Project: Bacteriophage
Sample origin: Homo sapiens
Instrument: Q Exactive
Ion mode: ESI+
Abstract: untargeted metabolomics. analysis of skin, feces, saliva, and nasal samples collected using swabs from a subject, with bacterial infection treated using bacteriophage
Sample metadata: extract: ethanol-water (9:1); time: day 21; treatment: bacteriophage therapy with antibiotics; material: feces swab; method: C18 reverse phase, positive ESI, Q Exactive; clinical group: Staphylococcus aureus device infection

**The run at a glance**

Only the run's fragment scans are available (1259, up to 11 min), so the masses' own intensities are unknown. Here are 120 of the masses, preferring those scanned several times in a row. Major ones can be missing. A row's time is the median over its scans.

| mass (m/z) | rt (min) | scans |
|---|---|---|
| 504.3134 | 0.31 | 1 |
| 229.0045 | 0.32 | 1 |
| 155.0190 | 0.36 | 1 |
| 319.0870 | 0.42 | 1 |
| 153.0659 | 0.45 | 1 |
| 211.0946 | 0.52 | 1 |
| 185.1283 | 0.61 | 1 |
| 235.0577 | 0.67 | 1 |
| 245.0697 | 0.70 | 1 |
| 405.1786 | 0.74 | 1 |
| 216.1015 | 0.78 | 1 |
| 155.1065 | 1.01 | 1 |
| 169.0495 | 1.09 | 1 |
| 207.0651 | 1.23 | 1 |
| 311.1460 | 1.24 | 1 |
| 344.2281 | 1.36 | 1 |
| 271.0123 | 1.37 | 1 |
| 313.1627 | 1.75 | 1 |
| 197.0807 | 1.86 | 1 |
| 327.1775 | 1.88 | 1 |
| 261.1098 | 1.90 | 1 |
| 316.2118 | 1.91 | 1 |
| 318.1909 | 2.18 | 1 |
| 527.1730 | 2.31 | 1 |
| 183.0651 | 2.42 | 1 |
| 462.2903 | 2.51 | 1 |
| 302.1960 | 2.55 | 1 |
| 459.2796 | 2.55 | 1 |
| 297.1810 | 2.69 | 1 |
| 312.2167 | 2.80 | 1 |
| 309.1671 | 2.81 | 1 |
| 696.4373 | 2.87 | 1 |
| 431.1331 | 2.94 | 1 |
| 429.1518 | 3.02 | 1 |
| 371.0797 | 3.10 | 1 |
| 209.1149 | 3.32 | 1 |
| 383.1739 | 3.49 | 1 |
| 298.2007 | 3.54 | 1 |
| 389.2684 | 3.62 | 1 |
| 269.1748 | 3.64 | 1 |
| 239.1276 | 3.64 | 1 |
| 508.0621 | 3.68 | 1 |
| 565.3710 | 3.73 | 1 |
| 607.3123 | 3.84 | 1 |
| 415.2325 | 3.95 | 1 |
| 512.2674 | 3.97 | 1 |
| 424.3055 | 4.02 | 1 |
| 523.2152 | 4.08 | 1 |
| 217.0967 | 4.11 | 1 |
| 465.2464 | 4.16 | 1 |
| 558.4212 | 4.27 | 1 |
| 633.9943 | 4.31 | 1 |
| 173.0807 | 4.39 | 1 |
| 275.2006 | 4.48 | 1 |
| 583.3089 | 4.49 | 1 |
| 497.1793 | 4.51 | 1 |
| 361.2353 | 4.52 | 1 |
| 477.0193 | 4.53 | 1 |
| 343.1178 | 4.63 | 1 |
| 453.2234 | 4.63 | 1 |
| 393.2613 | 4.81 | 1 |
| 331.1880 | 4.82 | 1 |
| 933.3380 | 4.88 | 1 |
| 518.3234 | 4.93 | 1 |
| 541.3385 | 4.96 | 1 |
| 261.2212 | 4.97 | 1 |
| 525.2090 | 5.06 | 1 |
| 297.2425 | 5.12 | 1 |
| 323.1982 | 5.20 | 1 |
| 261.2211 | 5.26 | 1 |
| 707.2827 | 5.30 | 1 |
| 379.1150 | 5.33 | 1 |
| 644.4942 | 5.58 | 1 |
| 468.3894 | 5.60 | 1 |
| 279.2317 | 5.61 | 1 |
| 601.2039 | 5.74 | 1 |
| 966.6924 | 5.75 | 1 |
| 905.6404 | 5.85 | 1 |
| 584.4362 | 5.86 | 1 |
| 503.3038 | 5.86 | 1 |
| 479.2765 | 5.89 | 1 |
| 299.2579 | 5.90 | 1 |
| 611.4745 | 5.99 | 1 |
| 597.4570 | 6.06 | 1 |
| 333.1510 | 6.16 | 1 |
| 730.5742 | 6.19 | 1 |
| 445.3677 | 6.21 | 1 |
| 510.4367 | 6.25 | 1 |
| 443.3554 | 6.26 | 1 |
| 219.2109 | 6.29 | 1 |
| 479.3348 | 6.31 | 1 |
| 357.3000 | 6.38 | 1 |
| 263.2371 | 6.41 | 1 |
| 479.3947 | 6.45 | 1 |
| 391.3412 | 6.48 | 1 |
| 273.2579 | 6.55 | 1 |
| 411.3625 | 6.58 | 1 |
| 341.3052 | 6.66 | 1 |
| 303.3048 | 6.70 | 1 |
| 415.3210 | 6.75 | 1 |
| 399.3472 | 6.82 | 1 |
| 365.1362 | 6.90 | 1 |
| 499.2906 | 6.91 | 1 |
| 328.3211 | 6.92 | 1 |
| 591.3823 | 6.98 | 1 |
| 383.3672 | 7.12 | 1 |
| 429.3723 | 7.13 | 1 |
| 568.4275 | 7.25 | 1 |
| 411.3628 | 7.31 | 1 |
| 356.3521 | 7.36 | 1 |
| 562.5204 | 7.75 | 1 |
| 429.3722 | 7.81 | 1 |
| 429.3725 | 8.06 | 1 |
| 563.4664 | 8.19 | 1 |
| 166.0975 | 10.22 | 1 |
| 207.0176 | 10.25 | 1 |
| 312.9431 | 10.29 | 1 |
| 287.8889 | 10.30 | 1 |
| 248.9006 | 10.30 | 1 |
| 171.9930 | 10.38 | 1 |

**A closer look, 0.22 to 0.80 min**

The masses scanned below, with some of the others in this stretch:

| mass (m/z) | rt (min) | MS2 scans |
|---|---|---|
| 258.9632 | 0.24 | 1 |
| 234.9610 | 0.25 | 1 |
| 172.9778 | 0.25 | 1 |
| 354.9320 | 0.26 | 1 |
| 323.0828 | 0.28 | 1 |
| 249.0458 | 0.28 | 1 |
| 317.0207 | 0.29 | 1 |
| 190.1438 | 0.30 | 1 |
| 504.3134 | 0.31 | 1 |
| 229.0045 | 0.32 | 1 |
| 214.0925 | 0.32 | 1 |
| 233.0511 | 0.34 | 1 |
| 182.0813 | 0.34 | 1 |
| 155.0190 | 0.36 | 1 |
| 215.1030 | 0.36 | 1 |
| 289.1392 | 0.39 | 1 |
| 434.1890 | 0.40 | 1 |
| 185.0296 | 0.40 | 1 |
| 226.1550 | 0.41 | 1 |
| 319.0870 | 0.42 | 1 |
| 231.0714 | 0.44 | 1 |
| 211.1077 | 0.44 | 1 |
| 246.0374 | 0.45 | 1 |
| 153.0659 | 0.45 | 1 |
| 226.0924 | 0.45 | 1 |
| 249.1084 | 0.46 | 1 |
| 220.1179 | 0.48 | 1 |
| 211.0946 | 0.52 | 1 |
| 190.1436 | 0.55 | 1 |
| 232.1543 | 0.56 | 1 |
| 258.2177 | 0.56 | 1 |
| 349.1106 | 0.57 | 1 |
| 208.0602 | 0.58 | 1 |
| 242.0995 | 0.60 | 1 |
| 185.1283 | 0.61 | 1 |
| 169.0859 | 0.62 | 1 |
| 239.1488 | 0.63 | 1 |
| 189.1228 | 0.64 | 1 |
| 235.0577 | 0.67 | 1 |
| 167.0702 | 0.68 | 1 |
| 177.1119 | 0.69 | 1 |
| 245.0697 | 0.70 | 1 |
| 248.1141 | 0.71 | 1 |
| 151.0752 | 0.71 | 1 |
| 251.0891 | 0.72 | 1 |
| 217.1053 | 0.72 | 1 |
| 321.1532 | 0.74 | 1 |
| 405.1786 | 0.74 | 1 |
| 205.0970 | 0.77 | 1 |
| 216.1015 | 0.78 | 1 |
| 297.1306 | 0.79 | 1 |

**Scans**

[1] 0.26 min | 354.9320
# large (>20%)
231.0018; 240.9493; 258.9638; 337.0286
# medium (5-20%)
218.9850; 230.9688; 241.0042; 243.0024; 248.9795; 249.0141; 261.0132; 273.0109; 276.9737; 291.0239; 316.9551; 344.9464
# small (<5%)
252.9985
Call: Reads as inorganic or metal-containing ion.

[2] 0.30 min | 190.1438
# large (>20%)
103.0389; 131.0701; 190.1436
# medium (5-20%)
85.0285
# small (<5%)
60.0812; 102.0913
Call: Ion formula C9H20NO3+; adduct and structure open.
Fragment ions: 60.0812 C3H10N+; 85.0285 C4H5O2+; 103.0389 C4H7O3+; 131.0701 C6H11O3+; 190.1436 C9H20NO3+ (precursor)

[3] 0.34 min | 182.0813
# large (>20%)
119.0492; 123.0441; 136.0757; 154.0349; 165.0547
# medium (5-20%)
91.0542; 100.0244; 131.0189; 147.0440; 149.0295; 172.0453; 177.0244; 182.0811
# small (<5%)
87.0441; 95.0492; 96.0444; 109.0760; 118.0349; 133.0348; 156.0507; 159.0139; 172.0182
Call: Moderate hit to Tyrosine, NC(Cc1ccc(O)cc1)C(=O)O; C9H11NO3 as [M+H]+. The formula is firmer than the structure.
Fragment ions: 91.0542 C7H7+; 95.0492 C6H7O+; 119.0492 C8H7O+; 123.0441 C7H7O2+; 136.0757 C8H10NO+; 147.0440 C9H7O2+; 165.0547 C9H9O3+; 182.0811 C9H12NO3+ (precursor)

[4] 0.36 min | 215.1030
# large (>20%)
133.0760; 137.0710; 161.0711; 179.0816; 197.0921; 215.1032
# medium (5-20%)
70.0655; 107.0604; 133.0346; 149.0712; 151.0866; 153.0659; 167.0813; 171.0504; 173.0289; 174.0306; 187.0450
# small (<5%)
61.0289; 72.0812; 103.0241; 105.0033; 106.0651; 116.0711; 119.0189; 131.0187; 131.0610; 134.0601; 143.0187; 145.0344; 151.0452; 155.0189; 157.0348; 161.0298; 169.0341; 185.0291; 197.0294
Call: Ion C9H15N2O4+, likely [M+H]+ of C9H14N2O4; structure open.
Fragment ions: 61.0289 C2H5O2+; 70.0655 C4H8N+; 72.0812 C4H10N+; 106.0651 C7H8N+; 107.0604 C6H7N2+; 116.0711 C5H10NO2+; 131.0610 C8H7N2+; 133.0760 C8H9N2+; 137.0710 C7H9N2O+; 149.0712 C8H9N2O+; 151.0866 C8H11N2O+; 153.0659 C7H9N2O2+; 161.0711 C9H9N2O+; 167.0813 C8H11N2O2+; 179.0816 C9H11N2O2+; 197.0921 C9H13N2O3+; 215.1032 C9H15N2O4+ (precursor)

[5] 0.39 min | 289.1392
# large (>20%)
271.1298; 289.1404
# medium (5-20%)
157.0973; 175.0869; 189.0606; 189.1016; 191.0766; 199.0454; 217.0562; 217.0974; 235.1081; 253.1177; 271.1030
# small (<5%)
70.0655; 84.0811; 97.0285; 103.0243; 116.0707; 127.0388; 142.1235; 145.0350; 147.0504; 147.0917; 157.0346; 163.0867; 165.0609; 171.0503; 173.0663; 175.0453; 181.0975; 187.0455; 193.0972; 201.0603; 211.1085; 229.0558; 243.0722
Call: Ion C12H21N2O6+, likely [M+H]+ of C12H20N2O6; structure open. Likely class: Diazines.
Fragment ions: 70.0655 C4H8N+; 84.0811 C5H10N+; 97.0285 C5H5O2+; 116.0707 C5H10NO2+; 127.0388 C6H7O3+; 142.1235 C8H16NO+; 147.0917 C9H11N2+; 157.0973 C7H13N2O2+; 163.0867 C9H11N2O+; 175.0869 C10H11N2O+; 181.0975 C9H13N2O2+; 189.1016 C11H13N2O+; 193.0972 C10H13N2O2+; 211.1085 C10H15N2O3+; 217.0974 C12H13N2O2+; 235.1081 C12H15N2O3+; 253.1177 C12H17N2O4+; 271.1298 C12H19N2O5+; 289.1404 C12H21N2O6+ (precursor)

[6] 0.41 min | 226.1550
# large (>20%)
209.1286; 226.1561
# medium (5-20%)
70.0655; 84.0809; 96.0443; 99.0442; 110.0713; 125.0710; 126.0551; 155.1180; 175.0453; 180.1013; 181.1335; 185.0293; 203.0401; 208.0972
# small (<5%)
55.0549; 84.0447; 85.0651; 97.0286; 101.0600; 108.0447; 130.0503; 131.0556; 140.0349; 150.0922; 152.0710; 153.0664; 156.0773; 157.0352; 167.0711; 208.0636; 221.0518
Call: Best ion formula, uncertain: C11H20N3O2+.
Fragment ions: 70.0655 C4H8N+; 84.0809 C5H10N+; 96.0443 C5H6NO+; 97.0286 C5H5O2+; 99.0442 C5H7O2+; 101.0600 C5H9O2+; 110.0713 C5H8N3+; 125.0710 C6H9N2O+; 126.0551 C6H8NO2+; 155.1180 C8H15N2O+; 180.1013 C10H14NO2+; 181.1335 C10H17N2O+; 209.1286 C11H17N2O2+; 226.1561 C11H20N3O2+ (precursor)

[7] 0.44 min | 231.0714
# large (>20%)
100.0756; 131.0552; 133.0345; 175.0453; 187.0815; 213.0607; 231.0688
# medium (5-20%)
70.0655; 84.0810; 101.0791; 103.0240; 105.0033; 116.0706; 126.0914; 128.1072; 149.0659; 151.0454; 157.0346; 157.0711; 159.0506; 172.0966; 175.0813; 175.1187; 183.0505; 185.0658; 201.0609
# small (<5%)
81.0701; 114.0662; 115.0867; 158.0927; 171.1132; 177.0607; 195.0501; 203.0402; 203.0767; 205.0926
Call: Mass differences fit H2O to 213.0607, CH2O to 201.0609, CO2 to 187.0815, C2H2O3 to 157.0711. Fragments with one fitting formula: 114.0662 C4H8N3O+. Formula: undetermined. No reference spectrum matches.

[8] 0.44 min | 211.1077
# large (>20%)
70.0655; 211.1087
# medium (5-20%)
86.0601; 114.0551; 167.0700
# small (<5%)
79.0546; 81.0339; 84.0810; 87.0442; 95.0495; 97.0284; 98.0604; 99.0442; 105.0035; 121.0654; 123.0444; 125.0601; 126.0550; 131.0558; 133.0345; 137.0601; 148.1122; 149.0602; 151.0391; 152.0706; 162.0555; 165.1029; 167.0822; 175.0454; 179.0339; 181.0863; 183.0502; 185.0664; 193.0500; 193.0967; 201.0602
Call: Ion formula C10H15N2O3+; adduct and structure open. Likely class: Carboxylic acids and derivatives.
Fragment ions: 70.0655 C4H8N+; 79.0546 C6H7+; 81.0339 C5H5O+; 84.0810 C5H10N+; 86.0601 C4H8NO+; 87.0442 C4H7O2+; 95.0495 C6H7O+; 97.0284 C5H5O2+; 98.0604 C5H8NO+; 99.0442 C5H7O2+; 114.0551 C5H8NO2+; 121.0654 C8H9O+; 123.0444 C7H7O2+; 125.0601 C7H9O2+; 126.0550 C6H8NO2+; 137.0601 C8H9O2+; 149.0602 C9H9O2+; 151.0391 C8H7O3+; 152.0706 C8H10NO2+; 162.0555 C9H8NO2+; 165.1029 C9H13N2O+; 167.0700 C9H11O3+; 167.0822 C8H11N2O2+; 193.0967 C10H13N2O2+; 211.1087 C10H15N2O3+ (precursor)

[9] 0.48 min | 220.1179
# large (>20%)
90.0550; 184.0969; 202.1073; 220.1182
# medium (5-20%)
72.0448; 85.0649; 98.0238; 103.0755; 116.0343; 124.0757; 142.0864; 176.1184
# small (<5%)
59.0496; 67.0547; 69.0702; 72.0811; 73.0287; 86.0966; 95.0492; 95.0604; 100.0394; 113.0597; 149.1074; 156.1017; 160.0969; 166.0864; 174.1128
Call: Putatively pantothenic acid (C9H17NO5, [M+H]+): CC(C)(CO)C(O)C(=O)NCCC(=O)O.
Fragment ions: 59.0496 C3H7O+; 67.0547 C5H7+; 69.0702 C5H9+; 72.0448 C3H6NO+; 73.0287 C3H5O2+; 85.0649 C5H9O+; 86.0966 C5H12N+; 90.0550 C3H8NO2+; 95.0492 C6H7O+; 98.0238 C4H4NO2+; 100.0394 C4H6NO2+; 103.0755 C5H11O2+; 113.0597 C6H9O2+; 116.0343 C4H6NO3+; 124.0757 C7H10NO+; 142.0864 C7H12NO2+; 156.1017 C8H14NO2+; 160.0969 C7H14NO3+; 166.0864 C9H12NO2+; 174.1128 C8H16NO3+; 184.0969 C9H14NO3+; 202.1073 C9H16NO4+; 220.1182 C9H18NO5+ (precursor)

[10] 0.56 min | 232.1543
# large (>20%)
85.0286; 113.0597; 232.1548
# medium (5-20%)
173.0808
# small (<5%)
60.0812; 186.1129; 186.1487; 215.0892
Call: [M+H]+ of CAR 4:0, C11H21NO4 (rule-based lipid annotation). The spectrum gives chain length, not branching or attachment site.
Fragment ions: 85.0286 C4H5O2+; 113.0597 C6H9O2+; 173.0808 C8H13O4+; 232.1548 C11H22NO4+ (precursor)

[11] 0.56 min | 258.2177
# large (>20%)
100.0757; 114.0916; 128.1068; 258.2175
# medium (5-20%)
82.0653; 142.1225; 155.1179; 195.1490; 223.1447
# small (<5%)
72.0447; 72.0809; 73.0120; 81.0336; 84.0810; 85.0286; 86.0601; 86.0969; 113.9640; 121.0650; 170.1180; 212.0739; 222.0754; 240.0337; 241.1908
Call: Ion C13H28N3O2+, likely [M+H]+ of C13H27N3O2; structure open.
Structure candidates for C13H27N3O2 [M+H]+, most likely first: CCCC(=O)NCCCCNCCCNC(C)=O (in silico), p=0.12; CCCC(=O)NCCCNCCCCNC(C)=O (in silico), p=0.07; something else, p=0.81
Fragment ions: 72.0447 C3H6NO+; 72.0809 C4H10N+; 81.0336 C5H5O+; 82.0653 C5H8N+; 84.0810 C5H10N+; 85.0286 C4H5O2+; 86.0601 C4H8NO+; 86.0969 C5H12N+; 100.0757 C5H10NO+; 114.0916 C6H12NO+; 121.0650 C8H9O+; 128.1068 C7H14NO+; 142.1225 C8H16NO+; 155.1179 C8H15N2O+; 170.1180 C9H16NO2+; 195.1490 C11H19N2O+; 241.1908 C13H25N2O2+; 258.2175 C13H28N3O2+ (precursor)

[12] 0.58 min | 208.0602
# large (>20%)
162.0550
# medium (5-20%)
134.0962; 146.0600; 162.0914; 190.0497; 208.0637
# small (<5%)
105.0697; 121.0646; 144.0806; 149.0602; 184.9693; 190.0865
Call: Ion C10H10NO4+, likely [M+H]+ of C10H9NO4; structure open.
Structure candidates for C10H9NO4 [M+H]+, most likely first: 2-(6-hydroxy-2-oxo-1,3-dihydroindol-3-yl)acetic acid, O=C(O)CC1C(=O)Nc2cc(O)ccc21, p=0.08; 2-(7-hydroxy-2-oxo-1,3-dihydroindol-3-yl)acetic acid, O=C(O)CC1C(=O)Nc2c(O)cccc21, p=0.07; 2-(5-hydroxy-2-oxo-1,3-dihydroindol-3-yl)acetic acid, O=C(O)CC1C(=O)Nc2ccc(O)cc21 (in silico), p=0.05; something else, p=0.80
Fragment ions: 146.0600 C9H8NO+; 162.0550 C9H8NO2+; 190.0497 C10H8NO3+

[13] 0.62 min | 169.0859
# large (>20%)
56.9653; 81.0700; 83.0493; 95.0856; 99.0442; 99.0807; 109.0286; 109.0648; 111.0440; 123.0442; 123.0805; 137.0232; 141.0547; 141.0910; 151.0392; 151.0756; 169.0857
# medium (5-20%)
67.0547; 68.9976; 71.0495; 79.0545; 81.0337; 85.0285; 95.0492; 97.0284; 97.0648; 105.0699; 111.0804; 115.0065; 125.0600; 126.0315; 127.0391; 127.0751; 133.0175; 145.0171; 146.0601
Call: Ion C9H13O3+, likely [M+H]+ of C9H12O3; structure open.
Structure candidates for C9H12O3 [M+H]+, most likely first: Epoxyoxophorone, CC1(C)CC(=O)C2OC2(C)C1=O, p=0.10; 2-ethylidene-3-(2-oxoethyl)pentanedial, CC=C(C=O)C(CC=O)CC=O, p=0.03; something else, p=0.87
Fragment ions: 67.0547 C5H7+; 68.9976 C3HO2+; 71.0495 C4H7O+; 79.0545 C6H7+; 81.0337 C5H5O+; 81.0700 C6H9+; 83.0493 C5H7O+; 85.0285 C4H5O2+; 95.0492 C6H7O+; 95.0856 C7H11+; 97.0284 C5H5O2+; 97.0648 C6H9O+; 99.0442 C5H7O2+; 99.0807 C6H11O+; 105.0699 C8H9+; 109.0286 C6H5O2+; 109.0648 C7H9O+; 111.0440 C6H7O2+; 111.0804 C7H11O+; 123.0442 C7H7O2+; 123.0805 C8H11O+; 125.0600 C7H9O2+; 127.0391 C6H7O3+; 127.0751 C7H11O2+; 141.0547 C7H9O3+; 141.0910 C8H13O2+; 151.0756 C9H11O2+; 169.0857 C9H13O3+ (precursor)

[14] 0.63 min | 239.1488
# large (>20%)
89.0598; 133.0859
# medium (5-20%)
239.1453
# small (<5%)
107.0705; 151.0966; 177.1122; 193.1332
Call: Ion formula C10H23O6+; adduct and structure open. Likely class: Organooxygen compounds. Possibly formed in the source.
Fragment ions: 89.0598 C4H9O2+; 133.0859 C6H13O3+

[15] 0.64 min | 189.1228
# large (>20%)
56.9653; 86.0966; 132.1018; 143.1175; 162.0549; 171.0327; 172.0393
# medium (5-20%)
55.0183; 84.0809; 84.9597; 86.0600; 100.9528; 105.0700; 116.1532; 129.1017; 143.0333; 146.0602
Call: Ion C8H17N2O3+, likely [M+H]+ of C8H16N2O3; structure open.
Fragment ions: 55.0183 C3H3O+; 84.0809 C5H10N+; 86.0600 C4H8NO+; 86.0966 C5H12N+; 129.1017 C6H13N2O+; 132.1018 C6H14NO2+; 143.1175 C7H15N2O+

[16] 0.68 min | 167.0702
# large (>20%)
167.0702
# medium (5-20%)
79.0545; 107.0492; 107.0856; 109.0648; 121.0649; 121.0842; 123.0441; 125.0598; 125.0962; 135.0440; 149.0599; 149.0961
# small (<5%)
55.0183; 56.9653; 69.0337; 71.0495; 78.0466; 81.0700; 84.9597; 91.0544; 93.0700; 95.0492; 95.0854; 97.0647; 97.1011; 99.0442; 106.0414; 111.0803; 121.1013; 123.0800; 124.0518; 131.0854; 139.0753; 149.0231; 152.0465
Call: Ion formula C9H11O3+; adduct and structure open.
Fragment ions: 55.0183 C3H3O+; 69.0337 C4H5O+; 71.0495 C4H7O+; 78.0466 C6H6+•; 79.0545 C6H7+; 81.0700 C6H9+; 91.0544 C7H7+; 93.0700 C7H9+; 95.0492 C6H7O+; 95.0854 C7H11+; 97.0647 C6H9O+; 99.0442 C5H7O2+; 106.0414 C7H6O+•; 107.0492 C7H7O+; 109.0648 C7H9O+; 111.0803 C7H11O+; 121.0649 C8H9O+; 123.0441 C7H7O2+; 123.0800 C8H11O+; 124.0518 C7H8O2+•; 125.0598 C7H9O2+; 135.0440 C8H7O2+; 139.0753 C8H11O2+; 149.0599 C9H9O2+; 152.0465 C8H8O3+•; 167.0702 C9H11O3+ (precursor)

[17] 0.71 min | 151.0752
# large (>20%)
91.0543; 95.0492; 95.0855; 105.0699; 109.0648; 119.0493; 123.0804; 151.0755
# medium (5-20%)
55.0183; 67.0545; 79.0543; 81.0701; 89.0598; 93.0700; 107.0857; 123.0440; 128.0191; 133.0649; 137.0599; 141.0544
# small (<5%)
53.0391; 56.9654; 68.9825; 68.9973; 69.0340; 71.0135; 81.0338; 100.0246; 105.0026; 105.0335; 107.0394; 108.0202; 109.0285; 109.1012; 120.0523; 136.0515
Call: Ion formula C9H11O2+; adduct and structure open.
Fragment ions: 53.0391 C4H5+; 55.0183 C3H3O+; 67.0545 C5H7+; 68.9973 C3HO2+; 69.0340 C4H5O+; 79.0543 C6H7+; 81.0338 C5H5O+; 81.0701 C6H9+; 91.0543 C7H7+; 93.0700 C7H9+; 95.0492 C6H7O+; 95.0855 C7H11+; 105.0335 C7H5O+; 105.0699 C8H9+; 107.0857 C8H11+; 109.0285 C6H5O2+; 109.0648 C7H9O+; 119.0493 C8H7O+; 123.0440 C7H7O2+; 123.0804 C8H11O+; 133.0649 C9H9O+; 136.0515 C8H8O2+•; 137.0599 C8H9O2+; 151.0755 C9H11O2+ (precursor)

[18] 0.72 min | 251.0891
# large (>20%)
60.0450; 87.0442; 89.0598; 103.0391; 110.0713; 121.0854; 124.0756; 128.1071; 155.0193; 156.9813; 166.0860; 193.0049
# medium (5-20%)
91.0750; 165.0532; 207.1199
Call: Ion formula C11H16NaO5+; adduct and structure open. Possibly formed in the source.
Fragment ions: 87.0442 C4H7O2+; 89.0598 C4H9O2+; 91.0750 C4H11O2+; 103.0391 C4H7O3+; 121.0854 C5H13O3+; 165.0532 C7H10NaO3+

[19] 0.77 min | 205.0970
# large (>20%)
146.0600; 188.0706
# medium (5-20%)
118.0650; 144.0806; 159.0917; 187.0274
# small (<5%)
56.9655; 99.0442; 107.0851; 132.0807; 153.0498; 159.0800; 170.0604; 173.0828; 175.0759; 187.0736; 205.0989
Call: C11H12N2O2, seen as [M+H]+. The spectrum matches Tryptophan, O=C(O)C(N)Cc1c[nH]c2ccccc12 (MSI level 2). The isomer O=C(O)CNCc1c[nH]c2ccccc12 fits about as well.
Fragment ions: 118.0650 C8H8N+; 132.0807 C9H10N+; 144.0806 C10H10N+; 146.0600 C9H8NO+; 159.0917 C10H11N2+; 170.0604 C11H8NO+; 188.0706 C11H10NO2+; 205.0989 C11H13N2O2+ (precursor)

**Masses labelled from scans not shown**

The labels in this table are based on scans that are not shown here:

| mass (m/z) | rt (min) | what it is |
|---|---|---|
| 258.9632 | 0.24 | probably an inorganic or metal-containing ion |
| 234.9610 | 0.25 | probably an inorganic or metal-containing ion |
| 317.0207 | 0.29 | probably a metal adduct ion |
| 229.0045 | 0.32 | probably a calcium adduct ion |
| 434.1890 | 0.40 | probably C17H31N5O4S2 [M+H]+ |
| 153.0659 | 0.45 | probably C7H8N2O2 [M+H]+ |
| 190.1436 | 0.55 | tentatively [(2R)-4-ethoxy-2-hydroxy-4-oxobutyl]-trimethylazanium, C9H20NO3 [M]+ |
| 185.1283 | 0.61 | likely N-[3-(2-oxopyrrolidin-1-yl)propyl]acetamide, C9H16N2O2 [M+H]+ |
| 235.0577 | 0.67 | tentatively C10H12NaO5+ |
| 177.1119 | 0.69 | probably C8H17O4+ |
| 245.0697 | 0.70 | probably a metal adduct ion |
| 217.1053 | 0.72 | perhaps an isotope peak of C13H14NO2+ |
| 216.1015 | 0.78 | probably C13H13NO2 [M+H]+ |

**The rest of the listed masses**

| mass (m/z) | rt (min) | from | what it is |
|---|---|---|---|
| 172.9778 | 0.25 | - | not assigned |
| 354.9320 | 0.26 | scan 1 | probably an inorganic or metal-containing ion |
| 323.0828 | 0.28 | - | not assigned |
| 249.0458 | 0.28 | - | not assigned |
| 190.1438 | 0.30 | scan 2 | C9H20NO3+ |
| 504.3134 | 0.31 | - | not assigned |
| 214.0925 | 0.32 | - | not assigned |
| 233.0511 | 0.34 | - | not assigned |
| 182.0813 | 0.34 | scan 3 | tentatively Tyrosine or an isomer, C9H11NO3 [M+H]+ |
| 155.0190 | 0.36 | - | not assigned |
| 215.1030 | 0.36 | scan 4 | probably C9H14N2O4 [M+H]+ |
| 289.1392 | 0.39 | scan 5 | probably C12H20N2O6 [M+H]+ |
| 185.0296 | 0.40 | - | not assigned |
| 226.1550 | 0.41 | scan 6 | tentatively C11H20N3O2+ |
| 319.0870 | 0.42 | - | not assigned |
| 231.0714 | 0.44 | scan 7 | not assigned |
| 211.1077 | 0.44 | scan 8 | C10H15N2O3+ |
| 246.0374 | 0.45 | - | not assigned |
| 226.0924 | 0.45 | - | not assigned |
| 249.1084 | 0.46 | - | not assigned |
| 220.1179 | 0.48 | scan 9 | putatively pantothenic acid, C9H17NO5 [M+H]+ |
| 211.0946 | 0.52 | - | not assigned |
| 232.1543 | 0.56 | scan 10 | CAR 4:0, C11H21NO4 [M+H]+ |
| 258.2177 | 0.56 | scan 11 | probably C13H27N3O2 [M+H]+ |
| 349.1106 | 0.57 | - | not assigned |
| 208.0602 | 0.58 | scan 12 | probably C10H9NO4 [M+H]+ |
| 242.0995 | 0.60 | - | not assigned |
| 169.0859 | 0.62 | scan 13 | probably C9H12O3 [M+H]+ |
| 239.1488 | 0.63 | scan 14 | C10H23O6+ |
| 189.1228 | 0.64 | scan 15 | probably C8H16N2O3 [M+H]+ |
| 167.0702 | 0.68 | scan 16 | C9H11O3+ |
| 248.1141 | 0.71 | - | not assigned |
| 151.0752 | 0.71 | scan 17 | C9H11O2+ |
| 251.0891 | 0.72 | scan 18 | probably C11H16NaO5+ |
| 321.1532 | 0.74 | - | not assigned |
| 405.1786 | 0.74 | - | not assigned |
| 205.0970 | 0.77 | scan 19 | putatively Tryptophan or an isomer, C11H12N2O2 [M+H]+ |
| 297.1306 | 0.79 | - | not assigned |